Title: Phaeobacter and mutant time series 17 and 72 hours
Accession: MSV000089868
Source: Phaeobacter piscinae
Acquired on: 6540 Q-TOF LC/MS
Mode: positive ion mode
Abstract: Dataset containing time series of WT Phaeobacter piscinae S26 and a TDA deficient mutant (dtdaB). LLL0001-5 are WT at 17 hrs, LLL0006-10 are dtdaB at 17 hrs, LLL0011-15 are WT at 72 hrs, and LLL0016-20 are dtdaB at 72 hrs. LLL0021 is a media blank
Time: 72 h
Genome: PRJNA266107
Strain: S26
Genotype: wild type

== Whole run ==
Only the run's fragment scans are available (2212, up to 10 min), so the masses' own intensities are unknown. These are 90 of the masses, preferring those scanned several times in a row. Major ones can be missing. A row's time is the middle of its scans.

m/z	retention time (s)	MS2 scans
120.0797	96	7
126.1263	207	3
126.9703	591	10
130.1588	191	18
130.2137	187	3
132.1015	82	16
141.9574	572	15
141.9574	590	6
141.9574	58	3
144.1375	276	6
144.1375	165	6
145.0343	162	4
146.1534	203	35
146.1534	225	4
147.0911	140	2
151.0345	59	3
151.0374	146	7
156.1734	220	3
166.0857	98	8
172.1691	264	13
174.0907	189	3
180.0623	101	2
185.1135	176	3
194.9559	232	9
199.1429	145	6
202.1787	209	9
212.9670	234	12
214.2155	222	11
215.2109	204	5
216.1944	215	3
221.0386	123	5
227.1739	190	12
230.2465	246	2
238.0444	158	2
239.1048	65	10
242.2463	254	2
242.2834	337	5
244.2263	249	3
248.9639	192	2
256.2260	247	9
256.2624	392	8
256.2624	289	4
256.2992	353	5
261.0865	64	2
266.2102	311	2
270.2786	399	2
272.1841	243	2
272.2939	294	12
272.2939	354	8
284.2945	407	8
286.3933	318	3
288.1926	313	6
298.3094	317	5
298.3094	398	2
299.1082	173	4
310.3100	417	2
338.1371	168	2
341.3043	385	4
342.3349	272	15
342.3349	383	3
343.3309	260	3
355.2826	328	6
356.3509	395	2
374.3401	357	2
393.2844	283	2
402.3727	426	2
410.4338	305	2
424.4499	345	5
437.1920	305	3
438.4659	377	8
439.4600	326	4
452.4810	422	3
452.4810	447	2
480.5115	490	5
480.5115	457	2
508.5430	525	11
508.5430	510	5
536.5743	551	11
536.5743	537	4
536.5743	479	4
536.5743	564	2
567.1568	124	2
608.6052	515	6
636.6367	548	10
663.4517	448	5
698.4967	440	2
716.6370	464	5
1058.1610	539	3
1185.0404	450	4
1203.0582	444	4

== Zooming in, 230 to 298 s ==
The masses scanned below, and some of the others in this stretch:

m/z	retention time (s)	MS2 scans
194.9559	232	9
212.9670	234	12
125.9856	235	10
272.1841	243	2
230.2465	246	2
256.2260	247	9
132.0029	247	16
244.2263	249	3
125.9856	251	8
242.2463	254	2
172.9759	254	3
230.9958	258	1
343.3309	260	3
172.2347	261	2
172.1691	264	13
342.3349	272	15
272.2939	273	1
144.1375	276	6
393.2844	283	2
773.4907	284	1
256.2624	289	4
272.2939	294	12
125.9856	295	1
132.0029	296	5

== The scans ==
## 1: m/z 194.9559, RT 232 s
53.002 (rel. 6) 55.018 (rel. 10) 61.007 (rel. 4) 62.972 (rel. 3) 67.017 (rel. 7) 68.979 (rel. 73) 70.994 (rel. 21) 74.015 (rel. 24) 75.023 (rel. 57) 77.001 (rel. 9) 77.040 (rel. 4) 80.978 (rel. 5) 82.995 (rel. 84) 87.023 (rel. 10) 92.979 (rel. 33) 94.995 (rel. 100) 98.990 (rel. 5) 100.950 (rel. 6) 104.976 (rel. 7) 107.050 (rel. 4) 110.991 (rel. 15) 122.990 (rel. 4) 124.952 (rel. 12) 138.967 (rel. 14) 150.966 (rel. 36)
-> Best ion formula, uncertain: C8H3O2S2+.
Peak formulas, by exact mass: 94.995 C5H3S+ loss of C3O2S

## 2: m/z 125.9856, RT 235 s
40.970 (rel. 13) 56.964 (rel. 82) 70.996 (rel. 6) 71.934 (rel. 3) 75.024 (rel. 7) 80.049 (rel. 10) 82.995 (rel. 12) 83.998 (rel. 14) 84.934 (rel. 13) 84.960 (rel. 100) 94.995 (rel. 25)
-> Reads as inorganic or metal-containing ion.

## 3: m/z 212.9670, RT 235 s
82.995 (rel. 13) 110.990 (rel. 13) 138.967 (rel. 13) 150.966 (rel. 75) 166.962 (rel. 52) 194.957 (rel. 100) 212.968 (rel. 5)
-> [M+H]+ of C8H4O3S2; best candidate, uncertain: Tropodithietic Acid, O=C(O)c1c(=O)cccc2ssc12.
Peak formulas, by exact mass: 82.995 C4H3S+; 110.990 C5H3OS+; 212.968 C8H5O3S2+ (precursor)
Candidates for C8H4O3S2 [M+H]+, with the chance of each: Tropodithietic Acid, O=C(O)c1c(=O)cccc2ssc12, p=62%; Thiotropocin, O=c1osc2c(=S)cccc(O)c12, p=3%; O=C(O)c1csc2sccc2c1=O (in silico), p=3%; other, p=32%

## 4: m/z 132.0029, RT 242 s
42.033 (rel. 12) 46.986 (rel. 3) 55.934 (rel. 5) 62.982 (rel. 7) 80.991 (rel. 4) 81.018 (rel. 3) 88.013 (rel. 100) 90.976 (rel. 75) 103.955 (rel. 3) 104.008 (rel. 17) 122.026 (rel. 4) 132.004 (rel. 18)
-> Reads as inorganic or metal-containing ion. A better scan would help confirm this.

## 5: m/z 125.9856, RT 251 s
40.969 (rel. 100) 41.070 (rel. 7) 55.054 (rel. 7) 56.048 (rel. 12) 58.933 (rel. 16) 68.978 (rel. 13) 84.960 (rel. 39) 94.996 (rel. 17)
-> Reads as inorganic or metal-containing ion. A better scan would help confirm this.

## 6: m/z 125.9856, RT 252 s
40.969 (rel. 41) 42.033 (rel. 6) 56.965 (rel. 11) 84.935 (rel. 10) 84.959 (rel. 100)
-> Reads as inorganic or metal-containing ion.

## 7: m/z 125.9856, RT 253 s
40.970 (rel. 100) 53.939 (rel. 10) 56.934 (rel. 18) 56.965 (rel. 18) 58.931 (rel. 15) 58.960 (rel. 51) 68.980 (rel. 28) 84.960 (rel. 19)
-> Reads as inorganic or metal-containing ion. A better scan would help confirm this.

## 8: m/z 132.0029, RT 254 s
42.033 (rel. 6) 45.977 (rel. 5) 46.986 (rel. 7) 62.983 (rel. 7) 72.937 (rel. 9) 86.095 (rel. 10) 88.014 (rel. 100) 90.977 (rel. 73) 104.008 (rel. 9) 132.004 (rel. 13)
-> Reads as inorganic or metal-containing ion. A better scan would help confirm this.

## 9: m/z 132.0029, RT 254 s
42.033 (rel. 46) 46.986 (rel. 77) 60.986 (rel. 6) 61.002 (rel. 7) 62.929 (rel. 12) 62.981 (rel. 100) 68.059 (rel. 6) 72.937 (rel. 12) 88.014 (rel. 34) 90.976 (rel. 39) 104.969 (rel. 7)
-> Reads as inorganic or metal-containing ion.

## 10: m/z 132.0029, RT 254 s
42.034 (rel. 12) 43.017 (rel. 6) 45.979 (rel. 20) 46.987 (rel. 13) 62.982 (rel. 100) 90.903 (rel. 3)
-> Reads as inorganic or metal-containing ion.

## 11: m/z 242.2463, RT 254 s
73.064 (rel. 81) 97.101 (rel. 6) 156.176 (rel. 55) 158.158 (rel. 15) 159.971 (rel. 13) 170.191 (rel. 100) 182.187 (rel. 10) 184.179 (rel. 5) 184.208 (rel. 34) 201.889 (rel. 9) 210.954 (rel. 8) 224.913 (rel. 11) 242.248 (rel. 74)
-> Ion C15H32NO+, likely [M+H]+ of C15H31NO; structure open. A better scan would help confirm this.
Peak formulas, by exact mass: 73.064 C4H9O+; 97.101 C7H13+; 170.191 C11H24N+ loss of C4H8O; 242.248 C15H32NO+ (precursor)
Candidates for C15H31NO [M+H]+, with the chance of each: CCCCC1CCCC(CC(CC)OC)N1C (in silico), p=6%; 1-(3,5-dimethylcyclohexyl)-N-methyl-3-propoxypropan-1-amine, CCCOCCC(NC)C1CC(C)CC(C)C1, p=5%; COC(C)(C)CC(C)NC1CC(C)CC(C)C1, p=3%; octapinol, CCCC(CCC)CC1CCN(CCO)CC1, p=3%; other, p=83%

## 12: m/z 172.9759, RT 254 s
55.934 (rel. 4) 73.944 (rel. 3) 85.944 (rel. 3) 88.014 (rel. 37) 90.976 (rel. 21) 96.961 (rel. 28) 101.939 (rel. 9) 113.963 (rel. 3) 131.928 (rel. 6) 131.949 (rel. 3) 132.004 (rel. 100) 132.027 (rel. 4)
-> Reads as inorganic or metal-containing ion. A better scan would help confirm this.

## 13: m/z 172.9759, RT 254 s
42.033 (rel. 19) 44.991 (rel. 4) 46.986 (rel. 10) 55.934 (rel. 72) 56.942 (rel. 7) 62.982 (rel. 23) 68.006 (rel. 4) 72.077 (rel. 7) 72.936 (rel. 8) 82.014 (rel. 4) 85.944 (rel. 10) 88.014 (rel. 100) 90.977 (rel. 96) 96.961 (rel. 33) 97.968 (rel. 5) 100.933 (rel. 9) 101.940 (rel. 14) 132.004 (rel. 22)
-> Reads as inorganic or metal-containing ion.

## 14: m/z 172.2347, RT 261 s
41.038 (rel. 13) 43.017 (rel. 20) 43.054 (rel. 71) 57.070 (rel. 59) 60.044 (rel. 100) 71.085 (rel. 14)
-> No formula scored well. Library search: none.

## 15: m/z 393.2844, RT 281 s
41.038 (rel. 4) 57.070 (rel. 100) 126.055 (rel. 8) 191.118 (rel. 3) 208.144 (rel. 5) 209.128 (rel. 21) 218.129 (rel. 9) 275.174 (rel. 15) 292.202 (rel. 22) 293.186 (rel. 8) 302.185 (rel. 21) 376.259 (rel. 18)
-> Likely CC(C)(C)C(=O)Nc1cc(NC(=O)C(C)(C)C)cc(NC(=O)C(C)(C)C)c1 (C21H33N3O3, [M+NH4]+).
Peak formulas, by exact mass: 57.070 C4H9+; 126.055 C6H8NO2+; 208.144 C11H18N3O+; 209.128 C11H17N2O2+; 218.129 C12H16N3O+; 275.174 C16H23N2O2+; 292.202 C16H26N3O2+; 293.186 C16H25N2O3+; 302.185 C19H26O3+•; 376.259 C21H34N3O3+ loss of NH3
Candidates for C21H33N3O3 [M+NH4]+, with the chance of each: CC(C)(C)C(=O)Nc1cc(NC(=O)C(C)(C)C)cc(NC(=O)C(C)(C)C)c1, p=71%; CC(C)(C)C(=O)Nc1cccc(NC(=O)C(C)(C)C)c1NC(=O)C(C)(C)C, p=4%; other, p=25%

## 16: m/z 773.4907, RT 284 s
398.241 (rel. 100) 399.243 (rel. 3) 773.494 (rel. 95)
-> Elutes with scan 15, and the two masses fit one molecule, C21H33N3O3, as [M+NH4]+ there and [2M+Na]+ here. [2M+Na]+ of C21H33N3O3; best candidate, uncertain: CC(C)(C)C(=O)Nc1cc(NC(=O)C(C)(C)C)cc(NC(=O)C(C)(C)C)c1. Another ion of the same compound would help confirm this.

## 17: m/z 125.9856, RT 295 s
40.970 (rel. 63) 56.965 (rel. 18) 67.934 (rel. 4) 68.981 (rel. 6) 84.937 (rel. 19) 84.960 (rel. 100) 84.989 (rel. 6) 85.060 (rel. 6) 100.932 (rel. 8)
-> Reads as inorganic or metal-containing ion.

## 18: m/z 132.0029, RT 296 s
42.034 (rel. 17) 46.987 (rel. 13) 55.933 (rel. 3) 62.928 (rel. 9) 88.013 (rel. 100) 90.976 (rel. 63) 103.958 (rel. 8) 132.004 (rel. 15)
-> Reads as inorganic or metal-containing ion. A better scan would help confirm this.

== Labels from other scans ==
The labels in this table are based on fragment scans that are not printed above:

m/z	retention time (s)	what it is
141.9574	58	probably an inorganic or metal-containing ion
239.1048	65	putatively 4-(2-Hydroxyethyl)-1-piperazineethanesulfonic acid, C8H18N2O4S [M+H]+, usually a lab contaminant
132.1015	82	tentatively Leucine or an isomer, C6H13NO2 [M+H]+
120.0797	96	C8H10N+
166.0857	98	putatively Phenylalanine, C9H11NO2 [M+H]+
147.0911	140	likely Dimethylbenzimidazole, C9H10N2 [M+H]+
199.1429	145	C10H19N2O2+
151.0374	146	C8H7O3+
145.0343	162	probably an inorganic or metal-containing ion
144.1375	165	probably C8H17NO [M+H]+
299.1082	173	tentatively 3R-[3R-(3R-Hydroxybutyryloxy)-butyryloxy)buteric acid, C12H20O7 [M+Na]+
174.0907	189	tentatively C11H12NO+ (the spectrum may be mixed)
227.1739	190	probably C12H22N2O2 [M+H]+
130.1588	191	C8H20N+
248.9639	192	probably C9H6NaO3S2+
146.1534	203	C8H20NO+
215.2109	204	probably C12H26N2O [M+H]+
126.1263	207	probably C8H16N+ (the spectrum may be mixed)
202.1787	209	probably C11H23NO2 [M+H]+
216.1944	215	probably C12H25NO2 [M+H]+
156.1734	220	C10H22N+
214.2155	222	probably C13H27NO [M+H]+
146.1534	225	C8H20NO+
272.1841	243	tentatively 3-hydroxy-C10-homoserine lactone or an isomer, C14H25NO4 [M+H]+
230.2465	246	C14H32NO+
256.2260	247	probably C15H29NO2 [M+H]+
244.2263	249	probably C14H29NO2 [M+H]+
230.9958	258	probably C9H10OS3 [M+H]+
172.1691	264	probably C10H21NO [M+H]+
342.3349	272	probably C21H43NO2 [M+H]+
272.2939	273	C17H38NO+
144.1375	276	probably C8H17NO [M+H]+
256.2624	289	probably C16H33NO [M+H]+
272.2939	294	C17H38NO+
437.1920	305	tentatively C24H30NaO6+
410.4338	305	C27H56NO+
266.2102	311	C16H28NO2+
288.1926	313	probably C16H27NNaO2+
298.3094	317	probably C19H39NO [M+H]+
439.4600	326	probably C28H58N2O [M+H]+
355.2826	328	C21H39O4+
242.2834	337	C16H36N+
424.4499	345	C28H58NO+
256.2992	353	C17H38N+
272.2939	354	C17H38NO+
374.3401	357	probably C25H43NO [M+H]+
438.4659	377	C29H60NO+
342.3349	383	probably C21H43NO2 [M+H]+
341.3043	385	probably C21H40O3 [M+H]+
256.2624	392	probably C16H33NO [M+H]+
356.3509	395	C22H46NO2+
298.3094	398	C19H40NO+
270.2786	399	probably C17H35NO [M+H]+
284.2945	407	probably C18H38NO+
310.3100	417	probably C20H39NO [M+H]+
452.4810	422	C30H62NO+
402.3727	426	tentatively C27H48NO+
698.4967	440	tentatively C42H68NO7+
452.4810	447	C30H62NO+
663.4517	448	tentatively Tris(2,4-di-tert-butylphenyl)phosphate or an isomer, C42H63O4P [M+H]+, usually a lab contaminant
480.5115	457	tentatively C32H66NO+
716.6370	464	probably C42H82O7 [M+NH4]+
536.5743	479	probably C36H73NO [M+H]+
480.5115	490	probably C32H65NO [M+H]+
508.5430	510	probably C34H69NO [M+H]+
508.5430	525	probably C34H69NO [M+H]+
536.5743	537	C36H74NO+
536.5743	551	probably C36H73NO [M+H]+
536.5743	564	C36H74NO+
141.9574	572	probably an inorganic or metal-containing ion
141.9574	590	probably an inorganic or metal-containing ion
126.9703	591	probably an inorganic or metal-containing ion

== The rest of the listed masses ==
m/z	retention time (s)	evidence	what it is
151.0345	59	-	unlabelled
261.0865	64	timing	probably [M+Na]+ of the molecule that gives 239.1048 (C8H18N2O4S), usually a lab contaminant
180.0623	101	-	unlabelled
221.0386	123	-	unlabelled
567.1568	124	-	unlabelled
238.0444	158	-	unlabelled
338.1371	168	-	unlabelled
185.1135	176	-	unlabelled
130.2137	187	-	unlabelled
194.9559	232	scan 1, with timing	probably [M+H-H2O]+ of the molecule that gives 212.9670 (tentatively Tropodithietic Acid)
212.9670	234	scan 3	tentatively Tropodithietic Acid, C8H4O3S2 [M+H]+
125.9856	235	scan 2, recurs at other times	probably an inorganic or metal-containing ion (perhaps background, or a peak's tail)
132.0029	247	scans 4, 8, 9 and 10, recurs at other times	probably an inorganic or metal-containing ion (perhaps background, or a peak's tail)
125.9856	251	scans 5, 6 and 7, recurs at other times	probably an inorganic or metal-containing ion (perhaps background, or a peak's tail)
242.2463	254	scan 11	probably C15H31NO [M+H]+
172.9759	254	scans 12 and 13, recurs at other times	probably an inorganic or metal-containing ion (perhaps background, or a peak's tail)
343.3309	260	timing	probably [2M+H]+ of the molecule that gives 172.1691 (C10H21NO)
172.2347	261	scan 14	unlabelled
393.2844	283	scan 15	likely CC(C)(C)C(=O)Nc1cc(NC(=O)C(C)(C)C)cc(NC(=O)C(C)(C)C)c1, C21H33N3O3 [M+NH4]+, usually a lab contaminant
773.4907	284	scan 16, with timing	probably [2M+Na]+ of the molecule that gives 393.2844 (C21H33N3O3), usually a lab contaminant
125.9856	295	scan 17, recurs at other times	probably an inorganic or metal-containing ion (perhaps background, or a peak's tail)
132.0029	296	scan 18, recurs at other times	probably an inorganic or metal-containing ion (perhaps background, or a peak's tail)
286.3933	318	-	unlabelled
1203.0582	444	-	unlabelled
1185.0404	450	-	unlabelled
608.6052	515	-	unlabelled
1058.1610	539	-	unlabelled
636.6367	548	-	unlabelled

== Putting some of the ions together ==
- At 65 s, 2 masses probably come from one molecule, putatively 4-(2-Hydroxyethyl)-1-piperazineethanesulfonic acid (C8H18N2O4S), usually a lab contaminant: 239.1048 [M+H]+ and 261.0865 [M+Na]+.
- At 234 s, 2 masses probably come from one molecule, tentatively Tropodithietic Acid (C8H4O3S2): 212.9670 [M+H]+ and 194.9559 [M+H-H2O]+.
- At 264 s, 2 masses probably come from one molecule, C10H21NO: 172.1691 [M+H]+ and 343.3309 [2M+H]+.
- At 283 s, 2 masses probably come from one molecule, likely CC(C)(C)C(=O)Nc1cc(NC(=O)C(C)(C)C)cc(NC(=O)C(C)(C)C)c1 (C21H33N3O3), usually a lab contaminant: 393.2844 [M+NH4]+ and 773.4907 [2M+Na]+.